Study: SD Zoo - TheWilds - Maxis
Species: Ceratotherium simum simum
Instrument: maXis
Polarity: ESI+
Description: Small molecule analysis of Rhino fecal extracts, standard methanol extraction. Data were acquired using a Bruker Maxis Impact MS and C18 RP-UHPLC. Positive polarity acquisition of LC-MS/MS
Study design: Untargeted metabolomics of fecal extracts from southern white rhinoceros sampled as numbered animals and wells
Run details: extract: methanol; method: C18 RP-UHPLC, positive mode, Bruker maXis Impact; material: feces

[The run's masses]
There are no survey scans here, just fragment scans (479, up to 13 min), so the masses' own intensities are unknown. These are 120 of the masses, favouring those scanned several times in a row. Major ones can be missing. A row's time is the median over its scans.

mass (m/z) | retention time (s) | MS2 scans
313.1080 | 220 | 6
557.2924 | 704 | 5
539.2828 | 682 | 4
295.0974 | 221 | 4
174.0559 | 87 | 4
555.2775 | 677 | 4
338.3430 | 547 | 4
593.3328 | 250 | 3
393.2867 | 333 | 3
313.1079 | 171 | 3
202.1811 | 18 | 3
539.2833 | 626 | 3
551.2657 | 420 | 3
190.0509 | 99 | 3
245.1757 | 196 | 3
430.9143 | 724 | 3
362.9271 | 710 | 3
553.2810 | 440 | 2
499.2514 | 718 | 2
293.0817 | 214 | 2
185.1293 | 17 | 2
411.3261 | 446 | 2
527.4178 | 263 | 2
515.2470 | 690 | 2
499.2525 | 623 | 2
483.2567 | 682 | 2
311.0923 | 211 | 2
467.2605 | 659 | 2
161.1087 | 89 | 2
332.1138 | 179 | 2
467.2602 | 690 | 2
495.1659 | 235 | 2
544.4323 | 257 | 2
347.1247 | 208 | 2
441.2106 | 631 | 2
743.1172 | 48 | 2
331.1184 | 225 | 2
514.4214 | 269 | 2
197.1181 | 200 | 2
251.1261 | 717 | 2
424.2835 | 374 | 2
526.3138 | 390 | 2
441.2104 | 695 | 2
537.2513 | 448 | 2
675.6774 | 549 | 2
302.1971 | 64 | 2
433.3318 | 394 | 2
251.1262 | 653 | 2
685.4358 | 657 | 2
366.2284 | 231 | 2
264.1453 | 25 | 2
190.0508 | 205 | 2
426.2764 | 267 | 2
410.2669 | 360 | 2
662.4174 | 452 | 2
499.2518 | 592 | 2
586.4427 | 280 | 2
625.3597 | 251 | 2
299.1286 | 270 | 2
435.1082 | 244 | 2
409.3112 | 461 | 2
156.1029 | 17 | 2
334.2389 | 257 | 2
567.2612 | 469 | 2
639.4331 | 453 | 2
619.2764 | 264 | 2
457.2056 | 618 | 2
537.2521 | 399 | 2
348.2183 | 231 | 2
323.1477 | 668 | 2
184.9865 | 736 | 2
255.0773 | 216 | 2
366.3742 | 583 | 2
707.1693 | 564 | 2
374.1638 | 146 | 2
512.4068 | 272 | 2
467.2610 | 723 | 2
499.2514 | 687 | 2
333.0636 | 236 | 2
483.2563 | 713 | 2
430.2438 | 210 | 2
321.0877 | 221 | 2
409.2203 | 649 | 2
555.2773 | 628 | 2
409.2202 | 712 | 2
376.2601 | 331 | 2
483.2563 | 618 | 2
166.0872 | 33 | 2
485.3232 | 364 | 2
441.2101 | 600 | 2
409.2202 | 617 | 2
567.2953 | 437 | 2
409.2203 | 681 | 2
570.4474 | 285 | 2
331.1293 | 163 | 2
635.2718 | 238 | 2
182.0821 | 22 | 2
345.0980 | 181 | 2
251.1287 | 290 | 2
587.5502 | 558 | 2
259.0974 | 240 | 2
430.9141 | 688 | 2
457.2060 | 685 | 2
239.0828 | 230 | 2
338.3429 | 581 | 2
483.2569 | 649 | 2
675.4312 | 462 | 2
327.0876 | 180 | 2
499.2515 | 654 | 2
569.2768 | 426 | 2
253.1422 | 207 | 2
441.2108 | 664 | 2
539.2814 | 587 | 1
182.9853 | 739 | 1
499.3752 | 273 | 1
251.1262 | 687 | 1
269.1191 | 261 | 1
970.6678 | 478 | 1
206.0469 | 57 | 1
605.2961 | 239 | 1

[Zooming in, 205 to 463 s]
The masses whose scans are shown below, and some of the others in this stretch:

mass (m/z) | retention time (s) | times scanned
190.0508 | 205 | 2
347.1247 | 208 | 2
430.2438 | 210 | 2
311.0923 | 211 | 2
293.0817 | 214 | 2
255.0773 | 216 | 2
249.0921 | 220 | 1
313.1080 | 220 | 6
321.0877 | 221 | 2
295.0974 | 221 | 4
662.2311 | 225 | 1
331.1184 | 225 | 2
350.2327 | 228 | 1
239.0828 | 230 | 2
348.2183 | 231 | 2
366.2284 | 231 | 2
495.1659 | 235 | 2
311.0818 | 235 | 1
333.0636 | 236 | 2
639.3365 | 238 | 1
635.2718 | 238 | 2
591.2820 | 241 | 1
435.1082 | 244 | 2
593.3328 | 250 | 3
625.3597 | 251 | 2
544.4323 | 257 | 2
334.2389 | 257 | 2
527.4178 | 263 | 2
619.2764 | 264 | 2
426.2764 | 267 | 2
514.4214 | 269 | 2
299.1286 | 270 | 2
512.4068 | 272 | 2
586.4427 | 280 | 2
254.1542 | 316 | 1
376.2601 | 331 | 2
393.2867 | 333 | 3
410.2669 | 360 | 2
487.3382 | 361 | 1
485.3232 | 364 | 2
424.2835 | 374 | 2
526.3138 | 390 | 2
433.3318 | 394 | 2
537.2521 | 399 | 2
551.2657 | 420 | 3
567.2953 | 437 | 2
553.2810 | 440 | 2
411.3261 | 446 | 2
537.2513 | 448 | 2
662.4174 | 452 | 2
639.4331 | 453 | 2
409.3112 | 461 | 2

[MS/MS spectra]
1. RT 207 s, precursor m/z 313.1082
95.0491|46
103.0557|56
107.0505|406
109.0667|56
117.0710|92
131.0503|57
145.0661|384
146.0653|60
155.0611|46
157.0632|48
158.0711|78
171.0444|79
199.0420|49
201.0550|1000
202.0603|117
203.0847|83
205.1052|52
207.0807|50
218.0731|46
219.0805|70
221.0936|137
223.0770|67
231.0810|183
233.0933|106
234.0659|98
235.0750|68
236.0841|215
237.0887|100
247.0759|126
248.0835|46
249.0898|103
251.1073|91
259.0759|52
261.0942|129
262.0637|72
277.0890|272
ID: C18H17O5+; most likely C18H16O5 as [M+H]+. No structure assigned. Confidence 0.74.
Peaks: 95.0491: C6H7O+; 103.0557: C8H7+; 107.0505: C7H7O+; 109.0667: C7H9O+; 117.0710: C9H9+; 131.0503: C9H7O+; 145.0661: C10H9O+; 171.0444: C11H7O2+; 199.0420: C12H7O3+; 201.0550: C12H9O3+; 207.0807: C15H11O+; 219.0805: C16H11O+ loss of C2H6O4; 223.0770: C15H11O2+ loss of C3H6O3; 231.0810: C17H11O+; 247.0759: C17H11O2+; 251.1073: C17H15O2+ loss of CH2O3; 259.0759: C18H11O2+ loss of 3 H2O; 277.0890: C18H13O3+ loss of 2 H2O

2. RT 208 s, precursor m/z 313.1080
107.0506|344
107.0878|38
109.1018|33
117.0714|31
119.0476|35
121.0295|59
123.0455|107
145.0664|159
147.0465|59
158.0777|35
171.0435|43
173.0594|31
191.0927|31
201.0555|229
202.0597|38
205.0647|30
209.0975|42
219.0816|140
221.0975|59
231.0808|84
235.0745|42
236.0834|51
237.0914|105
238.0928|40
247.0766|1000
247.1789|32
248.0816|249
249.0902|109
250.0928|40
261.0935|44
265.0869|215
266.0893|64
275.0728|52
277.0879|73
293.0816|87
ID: C18H17O5+; most likely C18H16O5 as [M+H]+. No structure assigned. Confidence 0.79.
Peaks: 107.0506: C7H7O+; 121.0295: C7H5O2+; 145.0664: C10H9O+; 147.0465: C9H7O2+; 201.0555: C12H9O3+; 209.0975: C15H13O+; 219.0816: C16H11O+ loss of C2H6O4; 221.0975: C16H13O+ loss of C2H4O4; 231.0808: C17H11O+; 237.0914: C16H13O2+ loss of C2H4O3; 247.0766: C17H11O2+; 265.0869: C17H13O3+ loss of CH4O2; 277.0879: C18H13O3+ loss of 2 H2O

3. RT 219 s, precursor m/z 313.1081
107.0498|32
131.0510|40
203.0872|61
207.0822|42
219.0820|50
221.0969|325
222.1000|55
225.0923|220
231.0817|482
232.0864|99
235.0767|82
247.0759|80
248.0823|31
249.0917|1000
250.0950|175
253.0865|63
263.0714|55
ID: C18H17O5+; most likely C18H16O5 as [M+H]+. No structure assigned. Confidence 0.97.
Peaks: 131.0510: C9H7O+; 203.0872: C16H11+; 207.0822: C15H11O+; 219.0820: C16H11O+ loss of C2H6O4; 221.0969: C16H13O+ loss of C2H4O4; 225.0923: C15H13O2+ loss of C3H4O3; 231.0817: C17H11O+; 235.0767: C16H11O2+ loss of C2H6O3; 247.0759: C17H11O2+; 249.0917: C17H13O2+ loss of CH2O2 + H2O; 253.0865: C16H13O3+ loss of C2H4O2; 263.0714: C17H11O3+

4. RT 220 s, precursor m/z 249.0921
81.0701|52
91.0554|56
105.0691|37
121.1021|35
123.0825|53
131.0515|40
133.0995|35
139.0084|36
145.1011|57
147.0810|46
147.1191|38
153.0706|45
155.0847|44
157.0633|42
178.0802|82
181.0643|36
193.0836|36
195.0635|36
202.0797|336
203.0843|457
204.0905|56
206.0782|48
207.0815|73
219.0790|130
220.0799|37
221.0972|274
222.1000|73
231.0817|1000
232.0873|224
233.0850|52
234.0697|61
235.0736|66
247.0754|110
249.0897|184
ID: C17H13O2+; most likely C17H12O2 as [M+H]+. No structure assigned. Confidence 0.84.
Structure candidates for C17H12O2 [M+H]+, most likely first: 3,3'-spirobi[indene]-4,4'-diol, Oc1cccc2c1C1(C=C2)C=Cc2cccc(O)c21, p=0.08; 10,12-dihydrobenzo[b]xanthen-9-one, O=C1C=Cc2cc3c(cc2C1)Cc1ccccc1O3, p=0.06; not listed, p=0.86
Peaks: 91.0554: C7H7+; 153.0706: C12H9+ loss of C5H4O2; 207.0815: C15H11O+ loss of C2H2O; 221.0972: C16H13O+ loss of CO; 231.0817: C17H11O+ loss of H2O

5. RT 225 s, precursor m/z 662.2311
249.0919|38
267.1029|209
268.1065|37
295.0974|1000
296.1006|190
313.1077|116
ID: Formula candidates: C28H40NO17+ 0.58. The first would be C28H36O17 as [M+NH4]+. Assuming C28H40NO17+: assigned ions: 313.1077 C18H17O5+, 295.0974 C18H15O4+, 267.1029 C17H15O3+.

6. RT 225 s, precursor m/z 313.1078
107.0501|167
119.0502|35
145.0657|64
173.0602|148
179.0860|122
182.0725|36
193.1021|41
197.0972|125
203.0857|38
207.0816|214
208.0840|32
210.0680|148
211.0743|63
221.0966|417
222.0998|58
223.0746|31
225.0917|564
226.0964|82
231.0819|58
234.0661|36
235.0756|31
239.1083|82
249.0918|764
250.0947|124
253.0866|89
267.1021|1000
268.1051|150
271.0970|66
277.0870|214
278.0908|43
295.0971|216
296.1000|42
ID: C18H17O5+; most likely C18H16O5 as [M+H]+. No structure assigned. Confidence 0.90.
Peaks: 107.0501: C7H7O+; 145.0657: C10H9O+; 173.0602: C11H9O2+; 179.0860: C14H11+; 193.1021: C15H13+; 197.0972: C14H13O+; 207.0816: C15H11O+; 221.0966: C16H13O+ loss of C2H4O4; 225.0917: C15H13O2+ loss of C3H4O3; 231.0819: C17H11O+; 239.1083: C16H15O2+ loss of C2H2O3; 249.0918: C17H13O2+ loss of CH2O2 + H2O; 253.0866: C16H13O3+ loss of C2H4O2; 267.1021: C17H15O3+ loss of CH2O2; 271.0970: C16H15O4+ loss of C2H2O; 277.0870: C18H13O3+ loss of 2 H2O; 295.0971: C18H15O4+ loss of H2O

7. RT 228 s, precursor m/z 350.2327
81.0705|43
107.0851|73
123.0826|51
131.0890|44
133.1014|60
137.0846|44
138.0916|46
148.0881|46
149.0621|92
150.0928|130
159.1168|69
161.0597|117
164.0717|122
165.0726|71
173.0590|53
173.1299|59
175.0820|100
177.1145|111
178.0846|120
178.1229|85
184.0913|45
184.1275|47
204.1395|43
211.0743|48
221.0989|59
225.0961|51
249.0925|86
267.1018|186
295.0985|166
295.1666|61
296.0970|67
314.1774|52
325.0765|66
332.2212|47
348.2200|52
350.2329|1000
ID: Ion formula probably C20H32NO4+.

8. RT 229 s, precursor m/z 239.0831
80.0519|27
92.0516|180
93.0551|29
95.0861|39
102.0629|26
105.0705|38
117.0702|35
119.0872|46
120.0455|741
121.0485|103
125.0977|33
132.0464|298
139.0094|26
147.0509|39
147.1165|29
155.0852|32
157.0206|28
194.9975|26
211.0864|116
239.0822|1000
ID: Ion formula probably C14H11N2O2+. This spectrum alone may not be enough to confirm it. Confidence 0.60.
Peaks: 120.0455: C7H6NO+; 132.0464: C8H6NO+; 239.0822: C14H11N2O2+ precursor

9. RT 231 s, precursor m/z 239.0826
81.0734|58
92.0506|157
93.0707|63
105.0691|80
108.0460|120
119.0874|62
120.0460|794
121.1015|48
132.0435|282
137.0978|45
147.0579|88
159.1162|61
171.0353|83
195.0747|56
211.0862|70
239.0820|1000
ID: Ion formula probably C14H11N2O2+. This spectrum alone may not be enough to confirm it. Confidence 0.70.
Peaks: 92.0506: C6H6N+; 108.0460: C6H6NO+; 120.0460: C7H6NO+; 239.0820: C14H11N2O2+ precursor

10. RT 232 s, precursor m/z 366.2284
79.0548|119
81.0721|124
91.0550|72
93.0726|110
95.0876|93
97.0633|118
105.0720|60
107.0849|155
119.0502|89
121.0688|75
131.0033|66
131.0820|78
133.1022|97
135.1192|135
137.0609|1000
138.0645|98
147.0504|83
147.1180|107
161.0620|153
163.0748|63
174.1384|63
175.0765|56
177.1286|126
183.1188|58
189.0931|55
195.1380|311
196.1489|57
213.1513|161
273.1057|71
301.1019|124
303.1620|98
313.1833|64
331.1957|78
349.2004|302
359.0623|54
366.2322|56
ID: C20H32NO5+; most likely C20H28O5 as [M+NH4]+. No structure assigned. Confidence 0.77.
Peaks: 79.0548: C6H7+; 91.0550: C7H7+; 95.0876: C7H11+; 105.0720: C8H9+; 119.0502: C8H7O+; 133.1022: C10H13+; 135.1192: C10H15+; 137.0609: C8H9O2+; 147.1180: C11H15+; 161.0620: C10H9O2+; 175.0765: C11H11O2+; 177.1286: C12H17O+; 183.1188: C14H15+; 189.0931: C12H13O2+; 195.1380: C12H19O2+; 213.1513: C12H21O3+; 303.1620: C18H23O4+; 313.1833: C20H25O3+ loss of 2 H2O + NH3; 366.2322: C20H32NO5+ precursor

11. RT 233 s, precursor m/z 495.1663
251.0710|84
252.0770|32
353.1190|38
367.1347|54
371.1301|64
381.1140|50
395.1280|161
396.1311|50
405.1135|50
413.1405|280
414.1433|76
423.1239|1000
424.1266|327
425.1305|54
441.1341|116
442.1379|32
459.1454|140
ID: Ion formula probably C27H27O9+. Confidence 0.52.
Peaks: 251.0710: C16H11O3+; 367.1347: C25H19O3+; 371.1301: C24H19O4+; 381.1140: C25H17O4+; 395.1280: C26H19O4+; 405.1135: C27H17O4+; 413.1405: C26H21O5+; 423.1239: C27H19O5+; 441.1341: C27H21O6+ loss of 3 H2O; 459.1454: C27H23O7+ loss of 2 H2O

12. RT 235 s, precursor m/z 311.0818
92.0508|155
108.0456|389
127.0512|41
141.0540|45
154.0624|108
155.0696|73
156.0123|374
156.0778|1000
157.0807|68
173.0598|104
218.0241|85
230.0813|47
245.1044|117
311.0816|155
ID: Likely Sulfadimethoxine, COc1cc(NS(=O)(=O)c2ccc(N)cc2)nc(OC)n1 (C12H14N4O4S, [M+H]+). Confidence 0.79. Likely class: Benzene and substituted derivatives.
Structure candidates for C12H14N4O4S [M+H]+, most likely first: Sulfadimethoxine, COc1cc(NS(=O)(=O)c2ccc(N)cc2)nc(OC)n1, p=0.79; sulphamoprine, COc1cc(OC)nc(NS(=O)(=O)c2ccc(N)cc2)n1, p=0.09; Sulfadoxine, COc1ncnc(NS(=O)(=O)c2ccc(N)cc2)c1OC, p=0.05; not listed, p=0.07
Peaks: 92.0508: C6H6N+ (*c1ccc(N)cc1); 108.0456: C6H6NO+; 127.0512: C5H7N2O2+; 154.0624: C6H8N3O2+ (*Nc1cc(OC)nc(OC)n1); 156.0123: C6H6NO2S+ (*S(=O)(=O)c1ccc(N)cc1); 156.0778: C6H10N3O2+ (*Nc1cc(OC)nc(OC)n1); 218.0241: C6H8N3O4S+ (*S(=O)(=O)Nc1cc(OC)nc(OC)n1); 245.1044: C12H13N4O2+ loss of H2O2S; 311.0816: C12H15N4O4S+ precursor

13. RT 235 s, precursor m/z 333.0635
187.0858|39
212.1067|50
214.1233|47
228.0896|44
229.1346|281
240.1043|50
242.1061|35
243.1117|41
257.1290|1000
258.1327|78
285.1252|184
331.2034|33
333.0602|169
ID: Appears at about the same time as scan 12, and the two masses fit one molecule, C12H14N4O4S, as [M+H]+ there and [M+Na]+ here. The ion is then C12H14N4NaO4S+.

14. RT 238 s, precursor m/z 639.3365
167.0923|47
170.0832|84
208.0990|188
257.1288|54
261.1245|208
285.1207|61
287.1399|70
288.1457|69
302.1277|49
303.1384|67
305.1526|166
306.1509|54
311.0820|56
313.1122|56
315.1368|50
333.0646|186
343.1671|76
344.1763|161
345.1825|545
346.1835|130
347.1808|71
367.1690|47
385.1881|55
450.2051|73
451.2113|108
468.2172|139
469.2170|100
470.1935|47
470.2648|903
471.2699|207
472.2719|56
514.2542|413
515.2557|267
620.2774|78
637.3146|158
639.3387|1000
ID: Ion formula probably C34H47N4O8+. Confidence 0.66.
Peaks: 167.0923: C6H15O5+; 170.0832: C8H12NO3+; 208.0990: C11H14NO3+; 257.1288: C15H17N2O2+; 261.1245: C14H17N2O3+; 285.1207: C11H17N4O5+; 287.1399: C16H19N2O3+; 288.1457: C13H22NO6+; 302.1277: C13H20NO7+; 305.1526: C16H21N2O4+; 306.1509: C20H20NO2+; 315.1368: C17H19N2O4+; 343.1671: C19H23N2O4+; 345.1825: C19H25N2O4+; 367.1690: C21H23N2O4+; 450.2051: C25H28N3O5+; 451.2113: C22H31N2O8+; 468.2172: C25H30N3O6+; 470.1935: C24H28N3O7+; 639.3387: C34H47N4O8+ precursor

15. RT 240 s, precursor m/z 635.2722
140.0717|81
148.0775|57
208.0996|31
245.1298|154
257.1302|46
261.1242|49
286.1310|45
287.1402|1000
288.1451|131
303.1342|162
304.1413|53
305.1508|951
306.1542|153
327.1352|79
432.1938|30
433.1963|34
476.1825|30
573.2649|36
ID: C33H39N4O9+; most likely C33H38N4O9 as [M+H]+. No structure assigned. Confidence 0.76. Likely class: Tetrapyrroles and derivatives.
Peaks: 140.0717: C7H10NO2+; 148.0775: C9H10NO+; 245.1298: C14H17N2O2+; 257.1302: C15H17N2O2+; 261.1242: C14H17N2O3+; 286.1310: C13H20NO6+; 287.1402: C16H19N2O3+; 304.1413: C13H22NO7+; 305.1508: C16H21N2O4+; 327.1352: C18H19N2O4+

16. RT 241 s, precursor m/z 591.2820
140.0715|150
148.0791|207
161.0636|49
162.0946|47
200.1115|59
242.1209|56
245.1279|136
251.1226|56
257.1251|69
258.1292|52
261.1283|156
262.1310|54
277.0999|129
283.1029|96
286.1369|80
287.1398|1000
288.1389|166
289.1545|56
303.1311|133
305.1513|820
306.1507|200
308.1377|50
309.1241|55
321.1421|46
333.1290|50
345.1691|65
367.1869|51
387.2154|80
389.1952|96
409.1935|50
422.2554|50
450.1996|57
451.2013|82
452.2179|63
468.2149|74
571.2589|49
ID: Ion formula probably C32H39N4O7+. Confidence 0.58.
Structure candidates for C32H38N4O7 [M+H]+, most likely first: COc1cccc2[nH]c(C(=O)NC(CC(C)C)C(=O)NC(CC3CCCNC3=O)C(=O)COC(=O)c3ccccc3)cc12, p=0.10; COc1cccc2[nH]c(C(=O)NC(CC(C)C)C(=O)NC(CC3CCNC3=O)C(=O)COC(=O)c3ccc(C)cc3)cc12, p=0.09; COc1cc(-c2ccc(NCCOCCNc3ccc(-c4cc(OC)c(OC)c(OC)c4)nc3)cn2)cc(OC)c1OC, p=0.05; not listed, p=0.76
Peaks: 140.0715: C7H10NO2+; 242.1209: C15H16NO2+; 257.1251: C10H17N4O4+; 258.1292: C19H16N+; 261.1283: C19H17O+; 277.0999: C17H13N2O2+; 286.1369: C19H16N3+; 287.1398: C16H19N2O3+; 303.1311: C11H19N4O6+; 305.1513: C16H21N2O4+; 306.1507: C20H20NO2+; 345.1691: C15H25N2O7+; 367.1869: C18H27N2O6+; 389.1952: C29H25O+; 451.2013: C24H27N4O5+; 452.2179: C25H30N3O5+; 468.2149: C25H30N3O6+

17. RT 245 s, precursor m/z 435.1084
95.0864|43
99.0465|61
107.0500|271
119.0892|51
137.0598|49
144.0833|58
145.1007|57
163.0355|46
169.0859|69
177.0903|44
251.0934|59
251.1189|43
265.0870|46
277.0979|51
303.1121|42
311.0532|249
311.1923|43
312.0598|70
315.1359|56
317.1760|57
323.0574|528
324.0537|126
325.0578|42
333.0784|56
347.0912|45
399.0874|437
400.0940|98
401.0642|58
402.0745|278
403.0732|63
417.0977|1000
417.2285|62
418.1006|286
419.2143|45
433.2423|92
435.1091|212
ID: Precursor loses H2O to 417.0977, 2 H2O to 399.0874.

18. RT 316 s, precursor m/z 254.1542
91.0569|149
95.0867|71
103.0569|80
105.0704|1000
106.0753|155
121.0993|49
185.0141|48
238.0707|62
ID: Formula candidates: C17H20NO+ 0.69. The first would be C17H19NO as [M+H]+. Assuming C17H20NO+: assigned ions: 105.0704 C8H9+, 95.0867 C7H11+.

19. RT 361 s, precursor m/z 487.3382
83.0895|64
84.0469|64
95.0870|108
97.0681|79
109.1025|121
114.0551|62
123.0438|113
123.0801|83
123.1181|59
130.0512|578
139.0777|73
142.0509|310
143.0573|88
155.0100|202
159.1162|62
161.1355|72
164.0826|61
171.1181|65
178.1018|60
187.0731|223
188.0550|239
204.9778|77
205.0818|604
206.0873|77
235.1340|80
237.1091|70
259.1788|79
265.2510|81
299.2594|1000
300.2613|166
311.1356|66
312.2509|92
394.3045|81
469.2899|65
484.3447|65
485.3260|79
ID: Ion formula probably C25H47N2O7+. Confidence 0.72. Likely class: Carboxylic acids and derivatives. This scan alone may not settle the call.
Structure candidates for C25H46N2O7 [M+H]+, most likely first: CCCCCCC(O)CCCCCCCCCCC(=O)NC(CCC(=O)NCC(=O)O)C(=O)O (in silico), p=0.10; not listed, p=0.90
Peaks: 95.0870: C7H11+; 109.1025: C8H13+; 114.0551: C5H8NO2+; 123.0801: C8H11O+; 123.1181: C9H15+; 130.0512: C5H8NO3+; 139.0777: C8H11O2+; 142.0509: C6H8NO3+; 155.0100: C5H3N2O4+; 171.1181: C13H15+; 187.0731: C7H11N2O4+; 235.1340: C14H19O3+; 299.2594: C18H35O3+

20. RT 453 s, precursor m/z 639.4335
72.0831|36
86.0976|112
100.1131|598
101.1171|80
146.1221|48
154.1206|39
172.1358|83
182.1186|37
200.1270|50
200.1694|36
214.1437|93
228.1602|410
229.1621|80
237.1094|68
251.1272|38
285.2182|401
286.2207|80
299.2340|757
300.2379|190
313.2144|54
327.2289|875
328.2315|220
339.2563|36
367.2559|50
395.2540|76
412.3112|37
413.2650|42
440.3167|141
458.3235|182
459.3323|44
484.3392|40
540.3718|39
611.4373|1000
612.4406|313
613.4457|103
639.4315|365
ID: C33H59N4O8+; most likely C33H58N4O8 as [M+H]+. No structure assigned. Confidence 1.00. Likely class: Peptidomimetics.
Structure candidates for C33H58N4O8 [M+H]+, most likely first: Sporidesmolide-I, CC(C)CC1N=C(O)C(C(C)C)N=C(O)C(C(C)C)OC(=O)C(CC(C)C)N(C)C(=O)C(C(C)C)N=C(O)C(C(C)C)OC1=O, p=0.23; CC(C)CC1NC(=O)C(C(C)C)NC(=O)CC(C)COC(=O)C(CC(C)C)N(C)C(=O)C(C(C)C)NC(=O)C(C(C)C)OC1=O, p=0.22; not listed, p=0.55
Peaks: 86.0976: C5H12N+; 100.1131: C6H14N+; 172.1358: C9H18NO2+; 228.1602: C12H22NO3+; 285.2182: C15H29N2O3+; 299.2340: C16H31N2O3+; 313.2144: C16H29N2O4+; 367.2559: C15H35N4O6+; 440.3167: C23H42N3O5+; 458.3235: C23H44N3O6+; 639.4315: C33H59N4O8+ precursor

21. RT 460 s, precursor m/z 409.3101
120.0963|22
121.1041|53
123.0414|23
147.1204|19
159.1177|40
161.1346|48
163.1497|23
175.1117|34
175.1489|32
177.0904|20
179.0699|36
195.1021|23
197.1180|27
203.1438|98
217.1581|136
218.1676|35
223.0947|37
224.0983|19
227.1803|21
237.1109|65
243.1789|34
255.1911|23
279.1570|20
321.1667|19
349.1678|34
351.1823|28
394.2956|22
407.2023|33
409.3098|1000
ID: Ion formula probably C28H41O2+. This scan alone may not settle the call.

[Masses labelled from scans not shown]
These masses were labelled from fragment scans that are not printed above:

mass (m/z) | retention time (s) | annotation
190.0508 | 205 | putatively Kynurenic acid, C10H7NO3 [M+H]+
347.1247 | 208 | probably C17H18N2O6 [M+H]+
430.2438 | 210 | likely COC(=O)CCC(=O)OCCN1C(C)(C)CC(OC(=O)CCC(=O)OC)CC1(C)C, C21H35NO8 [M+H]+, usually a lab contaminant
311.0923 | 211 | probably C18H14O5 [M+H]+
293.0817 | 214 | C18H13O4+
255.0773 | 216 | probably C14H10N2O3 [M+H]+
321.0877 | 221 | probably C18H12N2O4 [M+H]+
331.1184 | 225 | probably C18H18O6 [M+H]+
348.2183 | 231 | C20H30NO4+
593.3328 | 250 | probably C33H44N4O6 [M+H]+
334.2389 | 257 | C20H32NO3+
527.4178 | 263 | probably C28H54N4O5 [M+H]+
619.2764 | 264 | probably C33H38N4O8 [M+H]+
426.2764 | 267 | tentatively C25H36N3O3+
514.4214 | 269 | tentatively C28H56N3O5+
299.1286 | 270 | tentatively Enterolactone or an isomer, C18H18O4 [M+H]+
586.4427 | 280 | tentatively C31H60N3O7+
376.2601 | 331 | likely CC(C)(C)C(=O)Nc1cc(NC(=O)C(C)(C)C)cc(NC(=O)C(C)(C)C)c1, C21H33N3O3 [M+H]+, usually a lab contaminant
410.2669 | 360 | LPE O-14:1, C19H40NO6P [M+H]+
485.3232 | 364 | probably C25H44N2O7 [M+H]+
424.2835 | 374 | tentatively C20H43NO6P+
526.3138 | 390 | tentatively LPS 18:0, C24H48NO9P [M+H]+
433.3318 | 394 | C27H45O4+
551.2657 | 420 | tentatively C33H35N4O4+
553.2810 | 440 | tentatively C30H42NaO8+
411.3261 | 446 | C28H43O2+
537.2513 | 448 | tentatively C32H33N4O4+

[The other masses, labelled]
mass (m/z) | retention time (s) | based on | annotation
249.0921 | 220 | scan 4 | probably C17H12O2 [M+H]+
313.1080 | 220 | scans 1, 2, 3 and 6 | probably C18H16O5 [M+H]+
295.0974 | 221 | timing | probably [M+H-2H2O]+ of the molecule that gives 331.1184 (C18H18O6)
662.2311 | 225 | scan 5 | unassigned
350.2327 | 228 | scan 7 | tentatively C20H32NO4+
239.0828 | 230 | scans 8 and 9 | tentatively C14H11N2O2+
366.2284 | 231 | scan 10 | probably C20H28O5 [M+NH4]+
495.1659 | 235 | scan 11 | tentatively C27H27O9+
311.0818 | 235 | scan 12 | likely Sulfadimethoxine, C12H14N4O4S [M+H]+, often an added standard
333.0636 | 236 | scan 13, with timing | probably [M+Na]+ of the molecule that gives 311.0818 (likely Sulfadimethoxine), often an added standard
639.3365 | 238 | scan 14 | tentatively C34H47N4O8+
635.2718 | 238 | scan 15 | probably C33H38N4O9 [M+H]+
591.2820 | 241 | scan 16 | tentatively C32H39N4O7+
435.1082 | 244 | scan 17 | unassigned
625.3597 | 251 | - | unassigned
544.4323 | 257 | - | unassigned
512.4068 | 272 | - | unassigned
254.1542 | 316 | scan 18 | unassigned
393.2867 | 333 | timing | probably [M+NH4]+ of the molecule that gives 376.2601 (C21H33N3O3), usually a lab contaminant
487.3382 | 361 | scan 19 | tentatively C25H47N2O7+
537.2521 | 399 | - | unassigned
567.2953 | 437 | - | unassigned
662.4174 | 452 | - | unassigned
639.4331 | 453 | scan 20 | probably C33H58N4O8 [M+H]+
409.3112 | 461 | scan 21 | tentatively C28H41O2+

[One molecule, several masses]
- At 225 s, 2 masses probably come from one molecule, C18H18O6: 331.1184 [M+H]+ and 295.0974 [M+H-2H2O]+.
- At 235 s, 2 masses probably come from one molecule, likely Sulfadimethoxine (C12H14N4O4S), often an added standard: 311.0818 [M+H]+ and 333.0636 [M+Na]+.
- At 331 s, 2 masses probably come from one molecule, likely CC(C)(C)C(=O)Nc1cc(NC(=O)C(C)(C)C)cc(NC(=O)C(C)(C)C)c1 (C21H33N3O3), usually a lab contaminant: 376.2601 [M+H]+ and 393.2867 [M+NH4]+.